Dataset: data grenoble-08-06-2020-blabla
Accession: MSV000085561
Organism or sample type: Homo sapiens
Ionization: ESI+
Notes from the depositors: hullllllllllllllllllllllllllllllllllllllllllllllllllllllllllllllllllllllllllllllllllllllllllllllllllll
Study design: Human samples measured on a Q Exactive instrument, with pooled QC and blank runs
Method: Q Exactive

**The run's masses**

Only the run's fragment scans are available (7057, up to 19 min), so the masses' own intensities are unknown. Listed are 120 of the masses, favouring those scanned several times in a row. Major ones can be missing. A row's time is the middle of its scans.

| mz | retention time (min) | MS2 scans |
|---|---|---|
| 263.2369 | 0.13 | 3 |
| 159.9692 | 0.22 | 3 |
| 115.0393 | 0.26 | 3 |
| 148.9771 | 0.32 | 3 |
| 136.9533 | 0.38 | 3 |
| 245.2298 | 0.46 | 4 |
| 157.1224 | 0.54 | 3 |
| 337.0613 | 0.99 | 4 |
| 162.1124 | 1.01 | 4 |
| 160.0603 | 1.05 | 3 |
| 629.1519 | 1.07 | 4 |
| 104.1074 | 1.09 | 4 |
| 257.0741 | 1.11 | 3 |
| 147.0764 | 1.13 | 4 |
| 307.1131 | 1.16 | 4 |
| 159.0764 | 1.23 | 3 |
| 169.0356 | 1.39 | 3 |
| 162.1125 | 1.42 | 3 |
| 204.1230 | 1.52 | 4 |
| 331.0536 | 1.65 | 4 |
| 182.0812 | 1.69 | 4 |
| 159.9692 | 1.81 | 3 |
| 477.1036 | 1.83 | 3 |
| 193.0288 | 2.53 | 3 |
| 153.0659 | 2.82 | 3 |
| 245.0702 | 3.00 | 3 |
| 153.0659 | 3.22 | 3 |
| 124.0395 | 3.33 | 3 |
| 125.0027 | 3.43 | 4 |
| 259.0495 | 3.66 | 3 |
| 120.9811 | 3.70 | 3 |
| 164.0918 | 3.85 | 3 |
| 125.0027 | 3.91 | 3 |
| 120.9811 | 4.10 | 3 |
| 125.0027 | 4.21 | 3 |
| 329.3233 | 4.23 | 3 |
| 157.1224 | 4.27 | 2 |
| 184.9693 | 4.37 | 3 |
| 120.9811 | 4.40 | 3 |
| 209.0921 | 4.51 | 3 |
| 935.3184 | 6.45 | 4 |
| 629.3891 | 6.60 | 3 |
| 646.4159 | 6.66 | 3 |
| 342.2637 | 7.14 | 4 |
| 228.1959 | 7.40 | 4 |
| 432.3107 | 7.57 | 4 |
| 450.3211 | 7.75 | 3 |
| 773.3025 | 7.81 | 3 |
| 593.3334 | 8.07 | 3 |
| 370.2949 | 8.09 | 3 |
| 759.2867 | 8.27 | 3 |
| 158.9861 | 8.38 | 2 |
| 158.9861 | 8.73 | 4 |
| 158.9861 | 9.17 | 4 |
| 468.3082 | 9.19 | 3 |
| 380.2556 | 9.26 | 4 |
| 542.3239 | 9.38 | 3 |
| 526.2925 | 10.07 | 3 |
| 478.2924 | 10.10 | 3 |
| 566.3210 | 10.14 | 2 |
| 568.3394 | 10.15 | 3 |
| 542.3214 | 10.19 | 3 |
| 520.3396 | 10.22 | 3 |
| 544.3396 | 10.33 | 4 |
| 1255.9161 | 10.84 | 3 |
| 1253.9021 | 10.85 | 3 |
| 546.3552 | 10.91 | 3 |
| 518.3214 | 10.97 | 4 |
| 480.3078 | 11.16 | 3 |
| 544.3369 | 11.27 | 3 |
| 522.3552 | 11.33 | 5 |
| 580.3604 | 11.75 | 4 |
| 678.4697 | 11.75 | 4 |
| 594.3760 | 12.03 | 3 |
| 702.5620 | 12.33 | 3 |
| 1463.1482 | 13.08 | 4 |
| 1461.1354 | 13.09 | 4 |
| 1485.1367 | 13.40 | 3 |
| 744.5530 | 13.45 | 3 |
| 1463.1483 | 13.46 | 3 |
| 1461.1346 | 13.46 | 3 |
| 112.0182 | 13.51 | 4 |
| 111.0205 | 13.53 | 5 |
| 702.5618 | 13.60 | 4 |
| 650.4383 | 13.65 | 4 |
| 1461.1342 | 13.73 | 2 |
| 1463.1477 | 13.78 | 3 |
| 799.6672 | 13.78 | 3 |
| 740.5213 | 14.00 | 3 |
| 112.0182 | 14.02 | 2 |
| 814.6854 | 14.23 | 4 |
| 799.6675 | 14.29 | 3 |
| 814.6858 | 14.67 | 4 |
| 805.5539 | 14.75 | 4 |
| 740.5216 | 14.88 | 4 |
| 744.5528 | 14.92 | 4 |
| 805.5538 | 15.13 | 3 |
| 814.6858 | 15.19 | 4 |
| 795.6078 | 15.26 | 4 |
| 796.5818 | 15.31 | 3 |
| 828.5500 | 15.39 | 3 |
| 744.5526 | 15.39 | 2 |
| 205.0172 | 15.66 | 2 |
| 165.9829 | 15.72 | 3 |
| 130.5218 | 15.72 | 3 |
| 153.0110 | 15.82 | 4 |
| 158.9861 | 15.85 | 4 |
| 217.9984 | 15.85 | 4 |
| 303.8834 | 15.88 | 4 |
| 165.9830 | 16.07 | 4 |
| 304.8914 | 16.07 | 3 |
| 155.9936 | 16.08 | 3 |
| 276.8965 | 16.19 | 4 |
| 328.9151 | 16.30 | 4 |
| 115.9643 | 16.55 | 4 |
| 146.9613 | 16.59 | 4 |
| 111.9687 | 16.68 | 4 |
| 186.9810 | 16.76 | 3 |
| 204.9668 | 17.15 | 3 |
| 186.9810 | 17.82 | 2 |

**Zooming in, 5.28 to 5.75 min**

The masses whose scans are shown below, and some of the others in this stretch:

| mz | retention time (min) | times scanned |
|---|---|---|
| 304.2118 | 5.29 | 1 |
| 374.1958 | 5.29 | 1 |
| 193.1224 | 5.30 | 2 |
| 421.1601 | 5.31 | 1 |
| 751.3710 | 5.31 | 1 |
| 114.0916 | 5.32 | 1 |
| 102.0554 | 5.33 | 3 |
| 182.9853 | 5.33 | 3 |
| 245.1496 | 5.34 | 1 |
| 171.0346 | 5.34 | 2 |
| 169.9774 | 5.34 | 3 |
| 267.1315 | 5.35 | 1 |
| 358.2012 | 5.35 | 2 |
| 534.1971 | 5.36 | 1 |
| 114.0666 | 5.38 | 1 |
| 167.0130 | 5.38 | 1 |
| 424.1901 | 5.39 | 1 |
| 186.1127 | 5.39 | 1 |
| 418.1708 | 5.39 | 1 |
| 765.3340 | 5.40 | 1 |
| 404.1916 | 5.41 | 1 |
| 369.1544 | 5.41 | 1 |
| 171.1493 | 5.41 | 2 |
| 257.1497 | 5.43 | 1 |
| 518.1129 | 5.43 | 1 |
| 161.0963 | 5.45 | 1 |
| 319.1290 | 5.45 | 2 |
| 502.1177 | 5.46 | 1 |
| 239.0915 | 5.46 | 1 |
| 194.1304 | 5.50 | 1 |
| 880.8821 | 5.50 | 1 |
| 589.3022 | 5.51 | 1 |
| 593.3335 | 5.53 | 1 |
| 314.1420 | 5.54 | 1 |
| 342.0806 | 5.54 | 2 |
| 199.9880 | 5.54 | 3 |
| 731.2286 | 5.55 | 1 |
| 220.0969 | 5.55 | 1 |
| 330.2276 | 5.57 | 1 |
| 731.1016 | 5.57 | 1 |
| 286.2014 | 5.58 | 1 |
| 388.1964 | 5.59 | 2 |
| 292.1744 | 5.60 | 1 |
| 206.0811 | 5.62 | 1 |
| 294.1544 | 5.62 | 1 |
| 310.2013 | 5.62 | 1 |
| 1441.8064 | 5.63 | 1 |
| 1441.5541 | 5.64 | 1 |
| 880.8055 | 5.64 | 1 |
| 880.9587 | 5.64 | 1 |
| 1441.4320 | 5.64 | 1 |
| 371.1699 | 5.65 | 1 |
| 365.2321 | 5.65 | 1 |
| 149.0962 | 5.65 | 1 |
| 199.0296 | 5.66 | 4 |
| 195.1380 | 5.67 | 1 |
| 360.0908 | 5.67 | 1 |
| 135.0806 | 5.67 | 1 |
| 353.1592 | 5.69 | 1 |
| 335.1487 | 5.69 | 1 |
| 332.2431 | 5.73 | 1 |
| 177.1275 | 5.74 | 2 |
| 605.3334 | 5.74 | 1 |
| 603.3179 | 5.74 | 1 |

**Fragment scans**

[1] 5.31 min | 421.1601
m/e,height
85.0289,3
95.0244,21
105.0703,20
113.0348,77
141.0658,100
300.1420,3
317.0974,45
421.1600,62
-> Ion C20H25N2O8+, likely [M+H]+ of C20H24N2O8; structure open. (p = 0.86).
Peak formulas, by exact mass:
- 421.1600: C20H25N2O8+ (precursor)
- 141.0658: C6H9N2O2+
- 113.0348: C4H5N2O2+
- 105.0703: C8H9+
- 95.0244: C4H3N2O+

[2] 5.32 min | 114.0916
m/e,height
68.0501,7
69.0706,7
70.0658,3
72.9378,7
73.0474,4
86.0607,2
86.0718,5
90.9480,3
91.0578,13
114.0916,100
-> Ion C6H12NO+, likely [M+H]+ of C6H11NO; structure open.

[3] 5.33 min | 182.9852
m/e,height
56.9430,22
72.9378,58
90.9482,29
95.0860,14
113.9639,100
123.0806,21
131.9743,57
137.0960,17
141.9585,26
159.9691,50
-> Likely inorganic or metal-containing ion. A better scan would help confirm this. (p = 0.78)

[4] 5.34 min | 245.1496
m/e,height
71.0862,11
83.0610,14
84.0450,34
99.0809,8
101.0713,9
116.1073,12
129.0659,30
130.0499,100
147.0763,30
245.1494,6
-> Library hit: CCCCCC(=O)NC(CCC(N)=O)C(=O)O; C11H20N2O4; [M+H]+.
Peak formulas, by exact mass:
- 245.1494: C11H21N2O4+ (precursor)
- 147.0763: C5H11N2O3+ (loss of C6H10O)
- 130.0499: C5H8NO3+
- 129.0659: C5H9N2O2+
- 116.1073: C6H14NO+
- 101.0713: C4H9N2O+
- 99.0809: C6H11O+
- 84.0450: C4H6NO+
- 83.0610: C4H7N2+
- 71.0862: C5H11+

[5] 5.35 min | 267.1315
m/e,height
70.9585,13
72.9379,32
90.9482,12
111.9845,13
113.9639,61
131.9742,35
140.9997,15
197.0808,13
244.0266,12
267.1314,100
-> Elutes with scan 4, and together they fit one molecule, C11H20N2O4, as [M+H]+ there and [M+Na]+ here. That would make the ion C11H20N2NaO4+.

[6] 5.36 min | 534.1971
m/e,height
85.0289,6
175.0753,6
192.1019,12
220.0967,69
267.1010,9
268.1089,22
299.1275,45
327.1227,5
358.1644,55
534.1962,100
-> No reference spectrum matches. Formula: undetermined. Low-mass fragments fit 85.0289 C4H5O2+.

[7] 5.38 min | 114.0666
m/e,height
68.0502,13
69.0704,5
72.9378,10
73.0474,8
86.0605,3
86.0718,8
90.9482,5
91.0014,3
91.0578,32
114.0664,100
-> Ion formula probably C4H8N3O+. Possibly formed in the source.

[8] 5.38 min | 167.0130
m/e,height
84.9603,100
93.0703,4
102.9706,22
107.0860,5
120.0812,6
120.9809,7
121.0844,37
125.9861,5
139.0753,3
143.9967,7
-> Likely inorganic or metal-containing ion. A better scan would help confirm this. (p = 0.78)

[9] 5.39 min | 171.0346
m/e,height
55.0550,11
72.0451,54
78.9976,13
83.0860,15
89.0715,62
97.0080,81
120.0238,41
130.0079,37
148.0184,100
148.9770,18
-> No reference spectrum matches. Formula: undetermined.

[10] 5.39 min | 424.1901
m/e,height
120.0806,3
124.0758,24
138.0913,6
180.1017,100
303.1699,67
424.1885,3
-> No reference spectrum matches. Formula: undetermined. Low-mass fragments fit 138.0913 C8H12NO+, 124.0758 C7H10NO+.

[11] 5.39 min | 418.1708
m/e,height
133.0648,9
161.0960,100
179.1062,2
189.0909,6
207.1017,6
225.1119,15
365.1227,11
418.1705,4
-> Ion C18H28NO10+, likely [M+NH4]+ of C18H24O10; structure open. (p = 0.87).
Peak formulas, by exact mass:
- 418.1705: C18H28NO10+ (precursor)
- 225.1119: C12H17O4+
- 207.1017: C12H15O3+
- 189.0909: C12H13O2+
- 161.0960: C11H13O+
- 133.0648: C9H9O+

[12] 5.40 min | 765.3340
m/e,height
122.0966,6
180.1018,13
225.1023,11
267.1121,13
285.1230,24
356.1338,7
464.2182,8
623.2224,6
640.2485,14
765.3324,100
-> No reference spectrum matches. Formula: undetermined. Low-mass fragments fit 122.0966 C8H12N+.

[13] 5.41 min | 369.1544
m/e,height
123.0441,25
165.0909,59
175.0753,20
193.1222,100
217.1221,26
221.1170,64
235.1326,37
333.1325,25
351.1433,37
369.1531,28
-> Ion formula probably C18H25O8+. (p = 0.53).
Peak formulas, by exact mass:
- 369.1531: C18H25O8+ (precursor)
- 235.1326: C14H19O3+
- 221.1170: C13H17O3+
- 217.1221: C14H17O2+
- 193.1222: C12H17O2+
- 175.0753: C11H11O2+
- 165.0909: C10H13O2+
- 123.0441: C7H7O2+

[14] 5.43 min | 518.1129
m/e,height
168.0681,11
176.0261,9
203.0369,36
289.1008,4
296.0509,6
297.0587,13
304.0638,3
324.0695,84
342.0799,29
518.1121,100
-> [M+H]+ of C24H21ClFN3O7; a weak lead is 1-hydroxymidazolam beta-glucuronide, O=C(O)C1OC(OCc2ncc3n2-c2ccc(Cl)cc2C(c2ccccc2F)=NC3)C(O)C(O)C1O or something close to it. (p = 0.62).
Peak formulas, by exact mass:
- 518.1121: C24H22ClFN3O7+ (precursor)
- 342.0799: C21H13ClN3+
- 203.0369: C11H8ClN2+
- 168.0681: C5H11FNO4+

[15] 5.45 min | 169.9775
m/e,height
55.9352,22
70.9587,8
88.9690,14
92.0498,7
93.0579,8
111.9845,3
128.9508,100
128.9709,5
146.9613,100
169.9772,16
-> Likely inorganic or metal-containing ion. (p = 0.80)

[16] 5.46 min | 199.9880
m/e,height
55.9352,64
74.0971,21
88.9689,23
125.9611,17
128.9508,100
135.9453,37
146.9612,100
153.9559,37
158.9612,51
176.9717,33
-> Likely inorganic or metal-containing ion. (p = 0.80)

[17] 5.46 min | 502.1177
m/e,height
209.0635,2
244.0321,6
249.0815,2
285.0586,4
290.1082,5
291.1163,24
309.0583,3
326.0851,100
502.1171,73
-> Tentatively Cc1n2c(c[n+]1C1OC(C(=O)[O-])C(O)C(O)C1O)CN=C(c1ccccc1F)c1cc(Cl)ccc1-2 (C24H21ClFN3O6, [M+H]+). (p = 0.65). Likely class: Benzodiazepines.
Possible structures for C24H21ClFN3O6 [M+H]+ (probability):
- Cc1n2c(c[n+]1C1OC(C(=O)[O-])C(O)C(O)C1O)CN=C(c1ccccc1F)c1cc(Cl)ccc1-2, p=65%
- none of these, p=35%
Peak formulas, by exact mass:
- 502.1171: C24H22ClFN3O6+ (precursor)
- 326.0851: C21H11FN2O+•

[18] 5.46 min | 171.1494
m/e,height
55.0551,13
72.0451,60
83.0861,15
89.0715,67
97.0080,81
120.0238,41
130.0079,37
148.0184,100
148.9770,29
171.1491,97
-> Ion C9H19N2O+, likely [M+H]+ of C9H18N2O; structure open. Much of the strong signal is not assigned to this ion.

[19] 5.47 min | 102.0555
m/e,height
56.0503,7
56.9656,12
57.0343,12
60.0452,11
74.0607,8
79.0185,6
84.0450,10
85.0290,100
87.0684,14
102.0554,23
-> Ion C4H8NO2+, likely [M+H]+ of C4H7NO2; structure open. (p = 0.75).
Possible structures for C4H7NO2 [M+H]+ (probability):
- Acetoacetamide, CC(=O)CC(N)=O, p=27%
- none of these, p=73%
Peak formulas, by exact mass:
- 102.0554: C4H8NO2+ (precursor)
- 85.0290: C4H5O2+ (loss of NH3)
- 84.0450: C4H6NO+ (loss of H2O)
- 74.0607: C3H8NO+ (loss of CO)
- 60.0452: C2H6NO+ (loss of C2H2O)
- 57.0343: C3H5O+ (loss of CH3NO)
- 56.0503: C3H6N+ (loss of CH2O2)

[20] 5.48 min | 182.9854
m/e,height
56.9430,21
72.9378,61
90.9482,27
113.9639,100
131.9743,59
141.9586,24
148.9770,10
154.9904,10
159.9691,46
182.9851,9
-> Likely inorganic or metal-containing ion. A better scan would help confirm this. (p = 0.78)

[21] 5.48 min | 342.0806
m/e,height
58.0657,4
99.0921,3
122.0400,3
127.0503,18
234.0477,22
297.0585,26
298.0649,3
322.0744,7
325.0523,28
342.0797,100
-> The ion is C18H14ClFN3O+. A better scan would help confirm this.

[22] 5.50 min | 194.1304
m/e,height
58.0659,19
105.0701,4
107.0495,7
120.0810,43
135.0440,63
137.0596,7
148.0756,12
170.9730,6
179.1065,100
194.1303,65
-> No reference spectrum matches. Formula: undetermined. Low-mass fragments fit 120.0810 C8H10N+, 107.0495 C7H7O+. Often a marker: 120.0810 (phenylalanine immonium); isomers are possible.

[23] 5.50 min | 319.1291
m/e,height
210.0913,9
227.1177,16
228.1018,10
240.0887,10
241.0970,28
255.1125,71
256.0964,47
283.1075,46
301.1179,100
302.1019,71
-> The ion is C16H19N2O5+.

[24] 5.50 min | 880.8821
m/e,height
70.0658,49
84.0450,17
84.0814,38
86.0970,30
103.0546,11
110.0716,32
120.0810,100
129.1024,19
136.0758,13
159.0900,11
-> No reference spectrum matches. Formula: undetermined. Low-mass fragments fit 136.0758 C8H10NO+, 129.1024 C6H13N2O+, 120.0810 C8H10N+, 110.0716 C5H8N3+, 103.0546 C8H7+, 86.0970 C5H12N+, 84.0814 C5H10N+, 84.0450 C4H6NO+, 70.0658 C4H8N+. Often a marker: 120.0810 (phenylalanine immonium), 110.0716 (histidine immonium), 86.0970 (leucine or isoleucine immonium); isomers are possible.

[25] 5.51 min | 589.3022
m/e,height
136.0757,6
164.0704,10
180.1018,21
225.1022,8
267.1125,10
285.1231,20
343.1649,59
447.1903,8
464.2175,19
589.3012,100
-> Ion formula probably C33H41N4O6+.

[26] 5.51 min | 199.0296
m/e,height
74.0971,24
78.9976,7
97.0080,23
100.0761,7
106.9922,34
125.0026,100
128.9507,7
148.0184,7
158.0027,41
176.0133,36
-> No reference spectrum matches. Formula: undetermined.

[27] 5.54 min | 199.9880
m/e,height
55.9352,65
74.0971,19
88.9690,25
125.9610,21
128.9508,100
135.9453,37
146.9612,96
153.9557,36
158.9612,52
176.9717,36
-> Likely inorganic or metal-containing ion. (p = 0.80)

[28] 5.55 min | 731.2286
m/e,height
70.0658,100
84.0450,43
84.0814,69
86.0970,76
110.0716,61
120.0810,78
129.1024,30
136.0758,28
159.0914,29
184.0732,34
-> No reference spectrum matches. Formula: undetermined. Low-mass fragments fit 136.0758 C8H10NO+, 129.1024 C6H13N2O+, 120.0810 C8H10N+, 110.0716 C5H8N3+, 86.0970 C5H12N+, 84.0814 C5H10N+, 84.0450 C4H6NO+, 70.0658 C4H8N+. Often a marker: 136.0758 (tyrosine immonium), 120.0810 (phenylalanine immonium), 110.0716 (histidine immonium); isomers are possible.

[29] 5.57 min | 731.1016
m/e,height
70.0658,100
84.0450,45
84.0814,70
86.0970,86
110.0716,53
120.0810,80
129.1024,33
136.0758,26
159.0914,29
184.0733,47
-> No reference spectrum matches. Formula: undetermined. Low-mass fragments fit 136.0758 C8H10NO+, 129.1024 C6H13N2O+, 120.0810 C8H10N+, 110.0716 C5H8N3+, 86.0970 C5H12N+, 84.0814 C5H10N+, 84.0450 C4H6NO+, 70.0658 C4H8N+. Often a marker: 136.0758 (tyrosine immonium), 120.0810 (phenylalanine immonium), 110.0716 (histidine immonium); isomers are possible.

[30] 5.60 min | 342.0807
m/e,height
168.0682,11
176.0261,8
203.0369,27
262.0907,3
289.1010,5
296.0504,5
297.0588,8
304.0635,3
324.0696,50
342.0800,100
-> [M+H]+ of C18H13ClFN3O, probably alpha-Hydroxymidazolam, OCc1ncc2n1-c1ccc(Cl)cc1C(c1ccccc1F)=NC2.

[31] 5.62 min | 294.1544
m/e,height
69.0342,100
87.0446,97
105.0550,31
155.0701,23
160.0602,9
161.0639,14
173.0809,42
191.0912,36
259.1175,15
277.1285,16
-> [M+NH4]+ of C12H20O7, probably 3R-[3R-(3R-Hydroxybutyryloxy)-butyryloxy)buteric acid, CC(O)CC(=O)OC(C)CC(=O)OC(C)CC(=O)O. (p = 0.71).
Possible structures for C12H20O7 [M+NH4]+ (probability):
- 3R-[3R-(3R-Hydroxybutyryloxy)-butyryloxy)buteric acid, CC(O)CC(=O)OC(C)CC(=O)OC(C)CC(=O)O, p=71%
- 2-[3-(4-hydroxybutanoyloxy)butanoyloxy]butanoic acid, CCC(OC(=O)CC(C)OC(=O)CCCO)C(=O)O, p=4%
- none of these, p=25%
Peak formulas, by exact mass:
- 277.1285: C12H21O7+ (loss of NH3)
- 259.1175: C12H19O6+ (loss of H2O + NH3)
- 191.0912: C8H15O5+
- 173.0809: C8H13O4+
- 160.0602: C6H10NO4+
- 155.0701: C8H11O3+
- 105.0550: C4H9O3+
- 87.0446: C4H7O2+
- 69.0342: C4H5O+

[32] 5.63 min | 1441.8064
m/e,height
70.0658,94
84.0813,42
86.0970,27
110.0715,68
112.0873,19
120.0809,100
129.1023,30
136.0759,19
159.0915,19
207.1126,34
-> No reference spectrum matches. Formula: undetermined. Low-mass fragments fit 136.0759 C8H10NO+, 129.1023 C6H13N2O+, 120.0809 C8H10N+, 112.0873 C5H10N3+, 110.0715 C5H8N3+, 86.0970 C5H12N+, 84.0813 C5H10N+, 70.0658 C4H8N+. Often a marker: 136.0759 (tyrosine immonium), 120.0809 (phenylalanine immonium), 110.0715 (histidine immonium); isomers are possible.

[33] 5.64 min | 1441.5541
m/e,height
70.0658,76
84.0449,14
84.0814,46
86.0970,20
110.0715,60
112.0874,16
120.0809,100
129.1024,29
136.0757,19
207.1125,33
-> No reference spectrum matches. Formula: undetermined. Low-mass fragments fit 136.0757 C8H10NO+, 129.1024 C6H13N2O+, 120.0809 C8H10N+, 112.0874 C5H10N3+, 110.0715 C5H8N3+, 86.0970 C5H12N+, 84.0814 C5H10N+, 84.0449 C4H6NO+, 70.0658 C4H8N+. Often a marker: 136.0757 (tyrosine immonium), 120.0809 (phenylalanine immonium), 110.0715 (histidine immonium); isomers are possible.

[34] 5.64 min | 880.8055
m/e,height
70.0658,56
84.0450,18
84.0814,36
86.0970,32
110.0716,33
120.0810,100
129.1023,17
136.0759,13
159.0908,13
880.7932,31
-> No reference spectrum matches. Formula: undetermined. Low-mass fragments fit 136.0759 C8H10NO+, 129.1023 C6H13N2O+, 120.0810 C8H10N+, 110.0716 C5H8N3+, 86.0970 C5H12N+, 84.0814 C5H10N+, 84.0450 C4H6NO+, 70.0658 C4H8N+. Often a marker: 120.0810 (phenylalanine immonium), 110.0716 (histidine immonium), 86.0970 (leucine or isoleucine immonium); isomers are possible.

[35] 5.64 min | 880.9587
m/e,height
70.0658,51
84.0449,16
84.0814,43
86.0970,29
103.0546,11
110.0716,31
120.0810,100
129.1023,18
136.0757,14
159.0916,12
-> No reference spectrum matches. Formula: undetermined. Low-mass fragments fit 136.0757 C8H10NO+, 129.1023 C6H13N2O+, 120.0810 C8H10N+, 110.0716 C5H8N3+, 103.0546 C8H7+, 86.0970 C5H12N+, 84.0814 C5H10N+, 84.0449 C4H6NO+, 70.0658 C4H8N+. Often a marker: 120.0810 (phenylalanine immonium), 110.0716 (histidine immonium), 86.0970 (leucine or isoleucine immonium); isomers are possible.

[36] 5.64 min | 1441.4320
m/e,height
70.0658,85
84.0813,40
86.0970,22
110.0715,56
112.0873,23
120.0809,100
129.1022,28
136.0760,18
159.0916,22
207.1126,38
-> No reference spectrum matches. Formula: undetermined. Low-mass fragments fit 136.0760 C8H10NO+, 129.1022 C6H13N2O+, 120.0809 C8H10N+, 112.0873 C5H10N3+, 110.0715 C5H8N3+, 86.0970 C5H12N+, 84.0813 C5H10N+, 70.0658 C4H8N+. Often a marker: 136.0760 (tyrosine immonium), 120.0809 (phenylalanine immonium), 110.0715 (histidine immonium); isomers are possible.

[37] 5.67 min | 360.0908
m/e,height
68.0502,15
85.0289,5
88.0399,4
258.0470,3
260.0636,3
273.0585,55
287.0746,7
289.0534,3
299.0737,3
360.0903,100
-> Ion C18H16ClFN3O2+, likely [M+H]+ of C18H15ClFN3O2; structure open.

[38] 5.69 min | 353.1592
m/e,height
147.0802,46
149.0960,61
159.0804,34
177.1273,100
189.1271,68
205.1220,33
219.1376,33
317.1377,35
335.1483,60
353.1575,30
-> Ion formula probably C18H25O7+. (p = 0.53).
Peak formulas, by exact mass:
- 353.1575: C18H25O7+ (precursor)
- 205.1220: C13H17O2+
- 189.1271: C13H17O+
- 177.1273: C12H17O+
- 159.0804: C11H11O+
- 149.0960: C10H13O+
- 147.0802: C10H11O+

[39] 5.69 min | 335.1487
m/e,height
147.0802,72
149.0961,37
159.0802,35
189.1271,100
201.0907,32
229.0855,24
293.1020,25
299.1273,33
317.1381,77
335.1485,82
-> The ion is C18H23O6+.

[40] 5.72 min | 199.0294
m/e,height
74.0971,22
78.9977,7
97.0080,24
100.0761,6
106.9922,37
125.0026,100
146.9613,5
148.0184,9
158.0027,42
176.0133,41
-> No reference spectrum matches. Formula: undetermined.

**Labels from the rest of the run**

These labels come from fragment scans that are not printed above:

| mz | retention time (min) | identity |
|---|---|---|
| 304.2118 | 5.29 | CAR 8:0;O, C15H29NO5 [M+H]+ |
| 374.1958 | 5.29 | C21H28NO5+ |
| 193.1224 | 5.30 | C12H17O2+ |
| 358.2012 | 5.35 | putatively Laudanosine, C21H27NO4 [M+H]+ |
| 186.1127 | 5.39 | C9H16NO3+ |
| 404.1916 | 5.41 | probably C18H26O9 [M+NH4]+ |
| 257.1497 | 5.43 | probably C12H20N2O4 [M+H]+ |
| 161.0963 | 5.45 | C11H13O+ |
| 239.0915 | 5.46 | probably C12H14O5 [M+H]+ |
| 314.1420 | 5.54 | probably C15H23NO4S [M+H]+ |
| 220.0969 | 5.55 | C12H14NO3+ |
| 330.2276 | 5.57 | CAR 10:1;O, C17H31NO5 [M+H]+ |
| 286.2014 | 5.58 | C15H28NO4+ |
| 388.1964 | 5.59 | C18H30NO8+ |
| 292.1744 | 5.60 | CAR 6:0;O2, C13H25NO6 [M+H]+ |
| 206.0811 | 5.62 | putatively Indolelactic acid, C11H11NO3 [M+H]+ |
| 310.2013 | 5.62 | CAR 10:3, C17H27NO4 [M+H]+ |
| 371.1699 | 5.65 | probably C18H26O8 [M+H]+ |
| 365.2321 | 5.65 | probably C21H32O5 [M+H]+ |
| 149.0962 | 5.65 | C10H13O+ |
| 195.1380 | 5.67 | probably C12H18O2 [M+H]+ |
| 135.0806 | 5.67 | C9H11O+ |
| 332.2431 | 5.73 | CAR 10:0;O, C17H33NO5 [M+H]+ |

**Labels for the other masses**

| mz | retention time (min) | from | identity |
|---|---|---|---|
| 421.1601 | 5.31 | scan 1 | probably C20H24N2O8 [M+H]+ |
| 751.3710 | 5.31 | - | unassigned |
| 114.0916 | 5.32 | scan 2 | probably C6H11NO [M+H]+ |
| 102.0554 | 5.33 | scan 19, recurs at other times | probably C4H7NO2 [M+H]+ (perhaps background, or a peak's tail) |
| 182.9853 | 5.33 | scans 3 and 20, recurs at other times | probably an inorganic or metal-containing ion (perhaps background, or a peak's tail) |
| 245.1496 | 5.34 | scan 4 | putatively CCCCCC(=O)NC(CCC(N)=O)C(=O)O, C11H20N2O4 [M+H]+ |
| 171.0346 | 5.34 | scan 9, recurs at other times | unassigned (perhaps background, or a peak's tail) |
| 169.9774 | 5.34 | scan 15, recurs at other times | probably an inorganic or metal-containing ion (perhaps background, or a peak's tail) |
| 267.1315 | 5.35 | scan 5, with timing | probably [M+Na]+ of the molecule that gives 245.1496 (putatively CCCCCC(=O)NC(CCC(N)=O)C(=O)O) |
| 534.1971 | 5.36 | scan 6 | unassigned |
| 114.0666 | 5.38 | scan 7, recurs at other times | tentatively C4H8N3O+ (perhaps background, or a peak's tail) |
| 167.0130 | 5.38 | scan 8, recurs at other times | probably an inorganic or metal-containing ion (perhaps background, or a peak's tail) |
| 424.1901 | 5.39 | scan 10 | unassigned |
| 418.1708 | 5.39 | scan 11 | probably C18H24O10 [M+NH4]+ |
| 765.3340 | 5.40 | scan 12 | unassigned |
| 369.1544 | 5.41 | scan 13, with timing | probably [M+H-H2O]+ of the molecule that gives 404.1916 (C18H26O9) |
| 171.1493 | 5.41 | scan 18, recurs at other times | probably C9H18N2O [M+H]+ (the spectrum may be mixed) (perhaps background, or a peak's tail) |
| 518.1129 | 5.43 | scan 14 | tentatively 1-hydroxymidazolam beta-glucuronide or an isomer, C24H21ClFN3O7 [M+H]+ |
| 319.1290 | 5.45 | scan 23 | probably C16H19N2O5+ |
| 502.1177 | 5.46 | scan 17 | tentatively Cc1n2c(c[n+]1C1OC(C(=O)[O-])C(O)C(O)C1O)CN=C(c1ccccc1F)c1cc(Cl)ccc1-2, C24H21ClFN3O6 [M+H]+ |
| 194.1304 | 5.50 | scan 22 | unassigned |
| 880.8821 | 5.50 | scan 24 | unassigned |
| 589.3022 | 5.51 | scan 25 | tentatively C33H41N4O6+ |
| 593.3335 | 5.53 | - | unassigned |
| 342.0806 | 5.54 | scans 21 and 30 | likely alpha-Hydroxymidazolam, C18H13ClFN3O [M+H]+ |
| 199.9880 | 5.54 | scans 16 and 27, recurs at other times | probably an inorganic or metal-containing ion (perhaps background, or a peak's tail) |
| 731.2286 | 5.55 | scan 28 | unassigned |
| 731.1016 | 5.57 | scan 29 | unassigned |
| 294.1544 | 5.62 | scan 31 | likely 3R-[3R-(3R-Hydroxybutyryloxy)-butyryloxy)buteric acid, C12H20O7 [M+NH4]+ |
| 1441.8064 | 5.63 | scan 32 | unassigned |
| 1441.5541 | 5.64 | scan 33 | unassigned |
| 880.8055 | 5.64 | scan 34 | unassigned |
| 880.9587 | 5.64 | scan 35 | unassigned |
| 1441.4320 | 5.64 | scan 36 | unassigned |
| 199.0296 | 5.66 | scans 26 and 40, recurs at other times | unassigned (perhaps background, or a peak's tail) |
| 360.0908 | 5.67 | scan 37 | probably C18H15ClFN3O2 [M+H]+ |
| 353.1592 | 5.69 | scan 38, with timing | probably [M+H-H2O]+ of the molecule that gives 371.1699 (C18H26O8) |
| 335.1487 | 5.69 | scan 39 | probably C18H23O6+ |
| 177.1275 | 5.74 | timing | probably [M+H-H2O]+ of the molecule that gives 195.1380 (C12H18O2) |
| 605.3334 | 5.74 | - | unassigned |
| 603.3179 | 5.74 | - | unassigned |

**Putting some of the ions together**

- At 5.34 min, 2 masses probably come from one molecule, putatively CCCCCC(=O)NC(CCC(N)=O)C(=O)O (C11H20N2O4): 245.1496 [M+H]+ and 267.1315 [M+Na]+.
- At 5.41 min, 2 masses probably come from one molecule, C18H26O9: 404.1916 [M+NH4]+ and 369.1544 [M+H-H2O]+.
- At 5.65 min, 2 masses probably come from one molecule, C18H26O8: 371.1699 [M+H]+ and 353.1592 [M+H-H2O]+.
- At 5.67 min, 2 masses probably come from one molecule, C12H18O2: 195.1380 [M+H]+ and 177.1275 [M+H-H2O]+.